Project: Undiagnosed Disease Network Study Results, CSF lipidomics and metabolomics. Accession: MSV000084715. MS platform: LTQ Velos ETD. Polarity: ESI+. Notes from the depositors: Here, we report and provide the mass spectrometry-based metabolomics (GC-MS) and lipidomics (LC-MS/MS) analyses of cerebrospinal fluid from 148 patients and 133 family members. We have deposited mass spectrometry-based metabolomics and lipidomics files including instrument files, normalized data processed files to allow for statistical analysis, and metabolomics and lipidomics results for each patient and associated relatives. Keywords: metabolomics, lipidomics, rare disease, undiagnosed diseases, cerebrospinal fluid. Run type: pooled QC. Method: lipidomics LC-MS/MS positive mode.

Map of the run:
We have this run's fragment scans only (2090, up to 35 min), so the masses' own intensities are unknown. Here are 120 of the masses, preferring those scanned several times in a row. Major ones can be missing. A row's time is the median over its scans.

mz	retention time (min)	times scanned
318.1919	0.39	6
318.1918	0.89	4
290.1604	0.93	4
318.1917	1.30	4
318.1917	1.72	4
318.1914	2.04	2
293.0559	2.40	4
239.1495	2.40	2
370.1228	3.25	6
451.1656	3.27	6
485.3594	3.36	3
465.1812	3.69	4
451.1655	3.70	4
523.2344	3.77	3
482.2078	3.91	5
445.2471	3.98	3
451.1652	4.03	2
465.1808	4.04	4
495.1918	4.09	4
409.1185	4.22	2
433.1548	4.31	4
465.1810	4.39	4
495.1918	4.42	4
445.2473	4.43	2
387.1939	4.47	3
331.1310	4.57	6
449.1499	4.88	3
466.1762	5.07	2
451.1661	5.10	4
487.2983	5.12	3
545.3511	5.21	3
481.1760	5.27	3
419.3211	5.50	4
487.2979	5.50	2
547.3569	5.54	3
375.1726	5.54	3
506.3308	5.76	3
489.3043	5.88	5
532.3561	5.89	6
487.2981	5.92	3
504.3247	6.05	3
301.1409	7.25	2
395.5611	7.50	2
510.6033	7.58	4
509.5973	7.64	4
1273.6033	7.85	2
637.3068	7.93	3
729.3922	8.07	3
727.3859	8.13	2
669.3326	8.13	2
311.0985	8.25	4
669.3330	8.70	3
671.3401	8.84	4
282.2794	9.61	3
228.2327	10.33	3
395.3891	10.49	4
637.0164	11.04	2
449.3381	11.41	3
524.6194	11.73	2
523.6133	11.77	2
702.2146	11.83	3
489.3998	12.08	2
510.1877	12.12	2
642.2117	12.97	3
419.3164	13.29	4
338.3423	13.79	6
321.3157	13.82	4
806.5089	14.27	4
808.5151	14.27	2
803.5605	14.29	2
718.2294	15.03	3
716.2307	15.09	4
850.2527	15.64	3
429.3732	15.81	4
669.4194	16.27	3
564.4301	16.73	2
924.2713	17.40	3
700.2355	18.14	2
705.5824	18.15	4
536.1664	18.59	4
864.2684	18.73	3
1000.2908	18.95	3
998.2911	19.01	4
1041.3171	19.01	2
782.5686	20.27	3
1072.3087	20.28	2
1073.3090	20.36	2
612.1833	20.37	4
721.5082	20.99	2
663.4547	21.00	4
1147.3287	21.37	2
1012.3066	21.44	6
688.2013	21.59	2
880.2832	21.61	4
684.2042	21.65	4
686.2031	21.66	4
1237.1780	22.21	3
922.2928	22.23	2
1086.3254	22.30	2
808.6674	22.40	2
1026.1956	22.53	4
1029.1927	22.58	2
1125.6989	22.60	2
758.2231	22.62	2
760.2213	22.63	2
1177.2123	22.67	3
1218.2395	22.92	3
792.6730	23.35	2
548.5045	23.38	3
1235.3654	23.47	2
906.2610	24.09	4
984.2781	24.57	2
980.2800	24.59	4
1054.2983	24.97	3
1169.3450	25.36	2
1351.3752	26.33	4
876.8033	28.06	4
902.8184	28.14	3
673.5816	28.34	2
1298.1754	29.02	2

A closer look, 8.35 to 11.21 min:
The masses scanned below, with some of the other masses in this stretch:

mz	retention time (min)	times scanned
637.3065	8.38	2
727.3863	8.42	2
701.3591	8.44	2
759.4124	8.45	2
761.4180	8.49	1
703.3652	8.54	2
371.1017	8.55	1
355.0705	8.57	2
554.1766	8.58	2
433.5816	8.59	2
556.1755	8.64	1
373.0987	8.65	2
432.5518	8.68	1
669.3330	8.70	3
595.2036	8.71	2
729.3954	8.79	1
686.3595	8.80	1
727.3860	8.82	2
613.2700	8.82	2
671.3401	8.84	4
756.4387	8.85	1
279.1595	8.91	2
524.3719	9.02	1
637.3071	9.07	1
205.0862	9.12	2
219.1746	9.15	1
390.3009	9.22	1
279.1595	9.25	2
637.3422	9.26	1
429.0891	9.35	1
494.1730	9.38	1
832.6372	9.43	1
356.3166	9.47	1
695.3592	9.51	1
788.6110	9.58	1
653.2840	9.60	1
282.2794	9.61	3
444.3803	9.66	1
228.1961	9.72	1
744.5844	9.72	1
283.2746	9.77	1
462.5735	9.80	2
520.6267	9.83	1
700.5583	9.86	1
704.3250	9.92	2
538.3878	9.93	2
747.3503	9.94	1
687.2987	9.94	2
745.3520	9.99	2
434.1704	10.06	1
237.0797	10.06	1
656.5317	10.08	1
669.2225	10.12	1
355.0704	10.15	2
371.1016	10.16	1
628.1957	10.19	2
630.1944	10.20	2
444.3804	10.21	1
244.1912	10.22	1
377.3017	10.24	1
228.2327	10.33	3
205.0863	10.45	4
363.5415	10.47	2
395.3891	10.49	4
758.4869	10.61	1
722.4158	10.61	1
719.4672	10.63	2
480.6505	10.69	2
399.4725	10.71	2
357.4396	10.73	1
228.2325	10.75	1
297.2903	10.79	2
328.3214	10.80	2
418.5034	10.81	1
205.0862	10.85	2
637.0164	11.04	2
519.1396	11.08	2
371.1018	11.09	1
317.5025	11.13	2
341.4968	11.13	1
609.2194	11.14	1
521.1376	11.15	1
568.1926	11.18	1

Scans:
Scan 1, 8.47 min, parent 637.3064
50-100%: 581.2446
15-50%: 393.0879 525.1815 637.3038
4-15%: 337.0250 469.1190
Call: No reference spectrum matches. Ranked ion formulas (unconfirmed): C33H51O8P2+, score 0.42. Mass differences fit C4H8 to 581.2446.

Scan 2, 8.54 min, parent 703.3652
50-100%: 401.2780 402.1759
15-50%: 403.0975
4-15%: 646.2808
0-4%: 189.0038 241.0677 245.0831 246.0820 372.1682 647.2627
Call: Tentative composition C35H59O10P2+. What was isolated is the M+2 isotope of that ion.

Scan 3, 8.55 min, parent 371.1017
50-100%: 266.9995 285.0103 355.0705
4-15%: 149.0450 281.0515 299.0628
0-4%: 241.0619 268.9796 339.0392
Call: Reads as siloxane background ion. This scan alone may not settle the call.

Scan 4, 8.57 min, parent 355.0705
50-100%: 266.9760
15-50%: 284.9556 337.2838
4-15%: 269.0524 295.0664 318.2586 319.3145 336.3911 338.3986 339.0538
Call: Reads as siloxane background ion. This scan alone may not settle the call.

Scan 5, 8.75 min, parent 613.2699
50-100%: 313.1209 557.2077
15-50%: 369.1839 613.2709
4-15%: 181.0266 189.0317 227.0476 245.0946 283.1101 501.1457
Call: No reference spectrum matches. Ranked ion formulas (unconfirmed): C30H47O9P2+, score 0.38; C35H43NaO6P+, score 0.08. Mass differences fit C4H8 to 557.2077.

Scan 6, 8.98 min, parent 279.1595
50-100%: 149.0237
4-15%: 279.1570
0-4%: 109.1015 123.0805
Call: Likely formula C16H22O4 ([M+H]+, ion C16H23O4+).
Assigned peaks:
- 149.0237: C8H5O3+ (C8H18O lost)
- 279.1570: precursor

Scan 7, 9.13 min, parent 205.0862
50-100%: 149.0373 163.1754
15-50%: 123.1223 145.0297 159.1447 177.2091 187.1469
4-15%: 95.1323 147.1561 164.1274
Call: Tentative composition C12H13O3+. Much of the strong signal is not assigned to this ion.

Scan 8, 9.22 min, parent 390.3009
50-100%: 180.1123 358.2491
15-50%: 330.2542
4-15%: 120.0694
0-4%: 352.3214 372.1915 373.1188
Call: Tentative composition C24H40NO3+. This scan alone may not settle the call. Much of the strong signal is not assigned to this ion.

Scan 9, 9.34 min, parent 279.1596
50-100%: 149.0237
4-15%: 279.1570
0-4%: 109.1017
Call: Tentatively Dibutyl phthalate, CCCCOC(=O)c1ccccc1C(=O)OCCCC or a related isomer (C16H22O4, [M+H]+).
Assigned peaks:
- 149.0237: C8H5O3+ (C8H18O lost)
- 279.1570: precursor

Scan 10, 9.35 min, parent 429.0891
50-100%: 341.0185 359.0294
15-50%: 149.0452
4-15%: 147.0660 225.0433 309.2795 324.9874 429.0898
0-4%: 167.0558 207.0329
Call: Reads as siloxane background ion.

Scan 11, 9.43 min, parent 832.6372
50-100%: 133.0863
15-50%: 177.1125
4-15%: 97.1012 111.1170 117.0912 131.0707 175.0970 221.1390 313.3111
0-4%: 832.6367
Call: Tentatively CCCCCCCCCCCCCCCCOCCOCCOCCOCCOCCOCCOCCOCCOCCOCCOCCOCCOCCO or a related isomer (C42H86O14, [M+NH4]+).
Assigned peaks:
- 97.1012: C7H13+
- 111.1170: C8H15+
- 117.0912: C6H13O2+
- 131.0707: C6H11O3+
- 133.0863: C6H13O3+
- 175.0970: C8H15O4+
- 177.1125: C8H17O4+
- 221.1390: C10H21O5+
- 313.3111: C20H41O2+
- 832.6367: precursor

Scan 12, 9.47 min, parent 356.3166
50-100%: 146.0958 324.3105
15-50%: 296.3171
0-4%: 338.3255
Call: Tentative composition C21H42NO3+. This scan alone may not settle the call. Much of the strong signal is not assigned to this ion.

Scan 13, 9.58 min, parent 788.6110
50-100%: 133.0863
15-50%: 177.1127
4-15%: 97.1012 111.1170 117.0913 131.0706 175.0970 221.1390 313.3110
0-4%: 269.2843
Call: Tentatively CCCCCCCCCCCCCCCCOCCOCCOCCOCCOCCOCCOCCOCCOCCOCCOCCOCCO or a related isomer (C40H82O13, [M+NH4]+). Class: Organooxygen compounds.
Assigned peaks:
- 97.1012: C7H13+
- 111.1170: C8H15+
- 117.0913: C6H13O2+
- 131.0706: C6H11O3+
- 133.0863: C6H13O3+
- 175.0970: C8H15O4+
- 177.1127: C8H17O4+
- 221.1390: C10H21O5+
- 313.3110: C20H41O2+

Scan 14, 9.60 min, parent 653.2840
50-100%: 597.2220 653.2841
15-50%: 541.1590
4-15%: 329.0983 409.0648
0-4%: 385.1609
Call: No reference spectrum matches. Ranked ion formulas (unconfirmed): C36H40F3N2O6+, score 0.49. Mass differences fit C4H8 to 597.2220.

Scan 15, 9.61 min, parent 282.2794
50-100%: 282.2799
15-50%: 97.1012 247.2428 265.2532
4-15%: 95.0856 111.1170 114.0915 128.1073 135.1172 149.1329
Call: Tentatively the lipid FA 18:1 amide (C18H35NO, [M+H]+).
Assigned peaks:
- 95.0856: C7H11+ (C11H25NO lost)
- 97.1012: C7H13+ (C11H23NO lost)
- 111.1170: C8H15+ (C10H21NO lost)
- 114.0915: C6H12NO+ (C12H24 lost)
- 128.1073: C7H14NO+ (C11H22 lost)
- 135.1172: C10H15+
- 149.1329: C11H17+
- 247.2428: C18H31+ (H2O + NH3 lost)
- 265.2532: C18H33O+ (NH3 lost)
- 282.2799: precursor

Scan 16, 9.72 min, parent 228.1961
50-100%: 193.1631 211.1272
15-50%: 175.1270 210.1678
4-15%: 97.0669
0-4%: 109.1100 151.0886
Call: Tentative composition C13H26NO2+. This scan alone may not settle the call. Much of the strong signal is not assigned to this ion.

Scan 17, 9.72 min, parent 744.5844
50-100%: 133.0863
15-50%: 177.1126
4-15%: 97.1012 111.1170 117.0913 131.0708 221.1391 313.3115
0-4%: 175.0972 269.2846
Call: Tentatively CCCCCCCCCCCCCCCCOCCOCCOCCOCCOCCOCCOCCOCCOCCOCCOCCO or a related isomer (C38H78O12, [M+NH4]+).
Assigned peaks:
- 97.1012: C7H13+
- 111.1170: C8H15+
- 117.0913: C6H13O2+
- 131.0708: C6H11O3+
- 133.0863: C6H13O3+
- 177.1126: C8H17O4+
- 221.1391: C10H21O5+
- 313.3115: C20H41O2+

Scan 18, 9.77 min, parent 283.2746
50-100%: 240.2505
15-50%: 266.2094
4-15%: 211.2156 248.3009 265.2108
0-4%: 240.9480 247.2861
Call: Tentative composition C17H35N2O+. This scan alone may not settle the call. Much of the strong signal is not assigned to this ion.

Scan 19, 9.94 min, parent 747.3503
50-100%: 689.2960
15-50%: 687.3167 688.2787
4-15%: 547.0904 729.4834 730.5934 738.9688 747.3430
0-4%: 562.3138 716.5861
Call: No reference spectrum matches. Ranked ion formulas (unconfirmed): C41H51N2O11+, score 0.17. Mass differences fit C3H9N to 688.2787.

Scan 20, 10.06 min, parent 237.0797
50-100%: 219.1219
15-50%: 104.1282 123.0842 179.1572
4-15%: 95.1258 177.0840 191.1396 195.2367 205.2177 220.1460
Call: Tentative composition C12H14ClN2O+. This scan alone may not settle the call. Much of the strong signal is not assigned to this ion.

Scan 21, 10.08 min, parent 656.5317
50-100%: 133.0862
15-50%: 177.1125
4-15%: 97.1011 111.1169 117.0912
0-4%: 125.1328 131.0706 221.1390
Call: Tentatively CCCCCCCCCCCCCCCCOCCOCCOCCOCCOCCOCCOCCOCCOCCO or a related isomer (C34H70O10, [M+NH4]+).
Assigned peaks:
- 97.1011: C7H13+
- 111.1169: C8H15+
- 117.0912: C6H13O2+

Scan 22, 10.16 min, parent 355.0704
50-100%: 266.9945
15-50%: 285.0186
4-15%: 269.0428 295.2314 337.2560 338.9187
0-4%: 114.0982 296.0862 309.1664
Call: Reads as siloxane background ion. This scan alone may not settle the call.

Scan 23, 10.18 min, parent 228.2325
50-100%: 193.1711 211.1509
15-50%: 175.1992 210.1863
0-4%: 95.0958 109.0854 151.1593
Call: Tentative composition C14H30NO+. This scan alone may not settle the call. Much of the strong signal is not assigned to this ion.

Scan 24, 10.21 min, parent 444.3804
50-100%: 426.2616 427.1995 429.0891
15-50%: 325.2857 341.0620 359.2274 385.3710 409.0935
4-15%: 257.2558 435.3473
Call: Reads as siloxane background ion. This scan alone may not settle the call.

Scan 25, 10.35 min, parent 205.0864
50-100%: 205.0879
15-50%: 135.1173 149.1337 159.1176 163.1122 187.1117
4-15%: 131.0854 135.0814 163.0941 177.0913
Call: Tentative composition C12H13O3+. This scan alone may not settle the call.

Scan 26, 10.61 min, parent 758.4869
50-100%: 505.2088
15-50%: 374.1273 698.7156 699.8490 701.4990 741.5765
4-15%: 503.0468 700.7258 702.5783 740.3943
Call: Tentative composition C44H64N5O6+. This ion alone may not settle the call.
Assigned peaks:
- 374.1273: C22H18N2O4+•
- 505.2088: C27H29N4O6+

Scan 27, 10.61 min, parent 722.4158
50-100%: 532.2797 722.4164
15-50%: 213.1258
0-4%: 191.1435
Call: Tentatively Antioxidant TH-1790, Cc1cc(C(C)(C)C)c(O)c(C)c1Cn1c(=O)n(Cc2c(C)cc(C(C)(C)C)c(O)c2C)c(=O)n(Cc2c(C)cc(C(C)(C)C)c(O)c2C)c1=O (C42H57N3O6, [M+Na]+).
Chance of each structure for C42H57N3O6 [M+Na]+:
- 57% Antioxidant TH-1790, Cc1cc(C(C)(C)C)c(O)c(C)c1Cn1c(=O)n(Cc2c(C)cc(C(C)(C)C)c(O)c2C)c(=O)n(Cc2c(C)cc(C(C)(C)C)c(O)c2C)c1=O
- 4% CCc1cc(Cn2c(=O)n(Cc3cc(CC)c(O)c(C(C)(C)C)c3)c(=O)n(Cc3cc(CC)c(O)c(C(C)(C)C)c3)c2=O)cc(C(C)(C)C)c1O
- 4% CC(C)c1cc(Cn2c(=O)n(Cc3cc(C(C)C)c(O)c(C(C)C)c3)c(=O)n(Cc3cc(C(C)C)c(O)c(C(C)C)c3)c2=O)cc(C(C)C)c1O
- 35% other
Assigned peaks:
- 191.1435: C13H19O+
- 213.1258: C13H18NaO+
- 532.2797: C29H39N3NaO5+ (C13H18O lost)
- 722.4164: precursor

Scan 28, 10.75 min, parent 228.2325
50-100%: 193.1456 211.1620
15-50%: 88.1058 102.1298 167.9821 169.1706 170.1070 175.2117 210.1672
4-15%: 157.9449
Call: Tentative composition C14H30NO+. This scan alone may not settle the call.

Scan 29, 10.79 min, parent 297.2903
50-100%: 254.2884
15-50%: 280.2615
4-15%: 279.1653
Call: Tentative composition C18H37N2O+. This scan alone may not settle the call. Much of the strong signal is not assigned to this ion.

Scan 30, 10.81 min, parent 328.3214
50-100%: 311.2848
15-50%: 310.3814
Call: Ion formula C20H42NO2+; adduct and structure open.

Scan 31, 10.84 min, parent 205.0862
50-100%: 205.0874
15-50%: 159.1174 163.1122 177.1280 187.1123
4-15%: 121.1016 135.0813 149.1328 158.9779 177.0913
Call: Tentative composition C12H13O3+. This scan alone may not settle the call.

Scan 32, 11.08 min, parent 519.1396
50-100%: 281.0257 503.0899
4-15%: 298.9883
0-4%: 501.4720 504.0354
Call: Reads as siloxane background ion. This scan alone may not settle the call.

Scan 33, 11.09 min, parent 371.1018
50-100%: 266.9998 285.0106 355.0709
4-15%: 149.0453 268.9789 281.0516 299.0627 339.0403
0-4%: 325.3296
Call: Reads as siloxane background ion. This scan alone may not settle the call.

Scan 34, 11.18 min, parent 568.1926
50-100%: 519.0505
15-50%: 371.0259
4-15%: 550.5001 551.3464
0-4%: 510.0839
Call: Reads as siloxane background ion. This scan alone may not settle the call.

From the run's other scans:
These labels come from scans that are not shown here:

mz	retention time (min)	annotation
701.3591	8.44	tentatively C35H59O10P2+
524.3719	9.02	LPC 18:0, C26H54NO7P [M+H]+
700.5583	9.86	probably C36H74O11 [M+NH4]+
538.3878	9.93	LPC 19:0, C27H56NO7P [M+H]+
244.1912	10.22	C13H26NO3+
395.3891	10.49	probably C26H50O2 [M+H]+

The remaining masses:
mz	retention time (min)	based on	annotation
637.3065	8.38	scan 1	unknown
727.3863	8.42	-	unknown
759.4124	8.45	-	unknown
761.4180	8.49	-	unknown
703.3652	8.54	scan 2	perhaps an isotope peak of C35H59O10P2+
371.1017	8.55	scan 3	probably a siloxane background ion
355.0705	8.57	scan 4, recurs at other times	probably a siloxane background ion (perhaps background, or a peak's tail)
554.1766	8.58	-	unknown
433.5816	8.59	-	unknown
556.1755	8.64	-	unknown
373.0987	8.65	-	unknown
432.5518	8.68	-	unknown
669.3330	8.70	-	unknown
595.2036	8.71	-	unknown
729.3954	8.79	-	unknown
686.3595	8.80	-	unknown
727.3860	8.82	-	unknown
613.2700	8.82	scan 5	unknown
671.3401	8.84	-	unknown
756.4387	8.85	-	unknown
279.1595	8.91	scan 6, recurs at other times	probably C16H22O4 [M+H]+ (perhaps background, or a peak's tail)
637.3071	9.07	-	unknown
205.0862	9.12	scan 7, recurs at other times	tentatively C12H13O3+ (the spectrum may be mixed) (perhaps background, or a peak's tail)
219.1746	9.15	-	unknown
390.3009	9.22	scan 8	tentatively C24H40NO3+ (the spectrum may be mixed)
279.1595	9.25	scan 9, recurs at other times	tentatively Dibutyl phthalate or an isomer, C16H22O4 [M+H]+, usually a lab contaminant (perhaps background, or a peak's tail)
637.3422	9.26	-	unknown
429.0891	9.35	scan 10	probably a siloxane background ion
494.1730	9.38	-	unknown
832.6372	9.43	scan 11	tentatively CCCCCCCCCCCCCCCCOCCOCCOCCOCCOCCOCCOCCOCCOCCOCCOCCOCCOCCO or an isomer, C42H86O14 [M+NH4]+, usually a lab contaminant
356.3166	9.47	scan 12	tentatively C21H42NO3+ (the spectrum may be mixed)
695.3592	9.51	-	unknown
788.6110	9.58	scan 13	tentatively CCCCCCCCCCCCCCCCOCCOCCOCCOCCOCCOCCOCCOCCOCCOCCOCCOCCO or an isomer, C40H82O13 [M+NH4]+, usually a lab contaminant
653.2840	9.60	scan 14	unknown
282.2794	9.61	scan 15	tentatively FA 18:1 amide, C18H35NO [M+H]+, usually a lab contaminant
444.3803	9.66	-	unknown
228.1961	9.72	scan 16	tentatively C13H26NO2+ (the spectrum may be mixed)
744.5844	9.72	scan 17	tentatively CCCCCCCCCCCCCCCCOCCOCCOCCOCCOCCOCCOCCOCCOCCOCCOCCO or an isomer, C38H78O12 [M+NH4]+, usually a lab contaminant
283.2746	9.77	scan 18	tentatively C17H35N2O+ (the spectrum may be mixed)
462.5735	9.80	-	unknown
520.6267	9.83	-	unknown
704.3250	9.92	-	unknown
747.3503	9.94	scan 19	unknown
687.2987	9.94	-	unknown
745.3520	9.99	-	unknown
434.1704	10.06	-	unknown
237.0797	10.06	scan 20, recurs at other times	tentatively C12H14ClN2O+ (the spectrum may be mixed) (perhaps background, or a peak's tail)
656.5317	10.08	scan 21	tentatively CCCCCCCCCCCCCCCCOCCOCCOCCOCCOCCOCCOCCOCCOCCO or an isomer, C34H70O10 [M+NH4]+, usually a lab contaminant
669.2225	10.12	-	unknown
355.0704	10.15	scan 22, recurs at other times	probably a siloxane background ion (perhaps background, or a peak's tail)
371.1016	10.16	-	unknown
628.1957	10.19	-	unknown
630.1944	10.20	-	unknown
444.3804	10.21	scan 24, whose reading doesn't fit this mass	unknown
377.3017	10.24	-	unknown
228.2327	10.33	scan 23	tentatively C14H30NO+ (the spectrum may be mixed)
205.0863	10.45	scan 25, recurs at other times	tentatively C12H13O3+ (perhaps background, or a peak's tail)
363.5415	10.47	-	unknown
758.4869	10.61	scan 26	tentatively C44H64N5O6+
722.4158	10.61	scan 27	tentatively Antioxidant TH-1790, C42H57N3O6 [M+Na]+, usually a lab contaminant
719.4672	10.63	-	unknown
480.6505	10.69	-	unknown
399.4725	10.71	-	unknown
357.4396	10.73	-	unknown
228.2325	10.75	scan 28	tentatively C14H30NO+
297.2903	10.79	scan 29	tentatively C18H37N2O+ (the spectrum may be mixed)
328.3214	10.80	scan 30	probably C20H42NO2+
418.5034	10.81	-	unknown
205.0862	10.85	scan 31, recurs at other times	tentatively C12H13O3+ (perhaps background, or a peak's tail)
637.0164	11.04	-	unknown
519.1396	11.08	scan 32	probably a siloxane background ion
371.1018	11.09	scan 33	probably a siloxane background ion
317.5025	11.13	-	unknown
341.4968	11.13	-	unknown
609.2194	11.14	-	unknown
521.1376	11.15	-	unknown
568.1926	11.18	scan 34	probably a siloxane background ion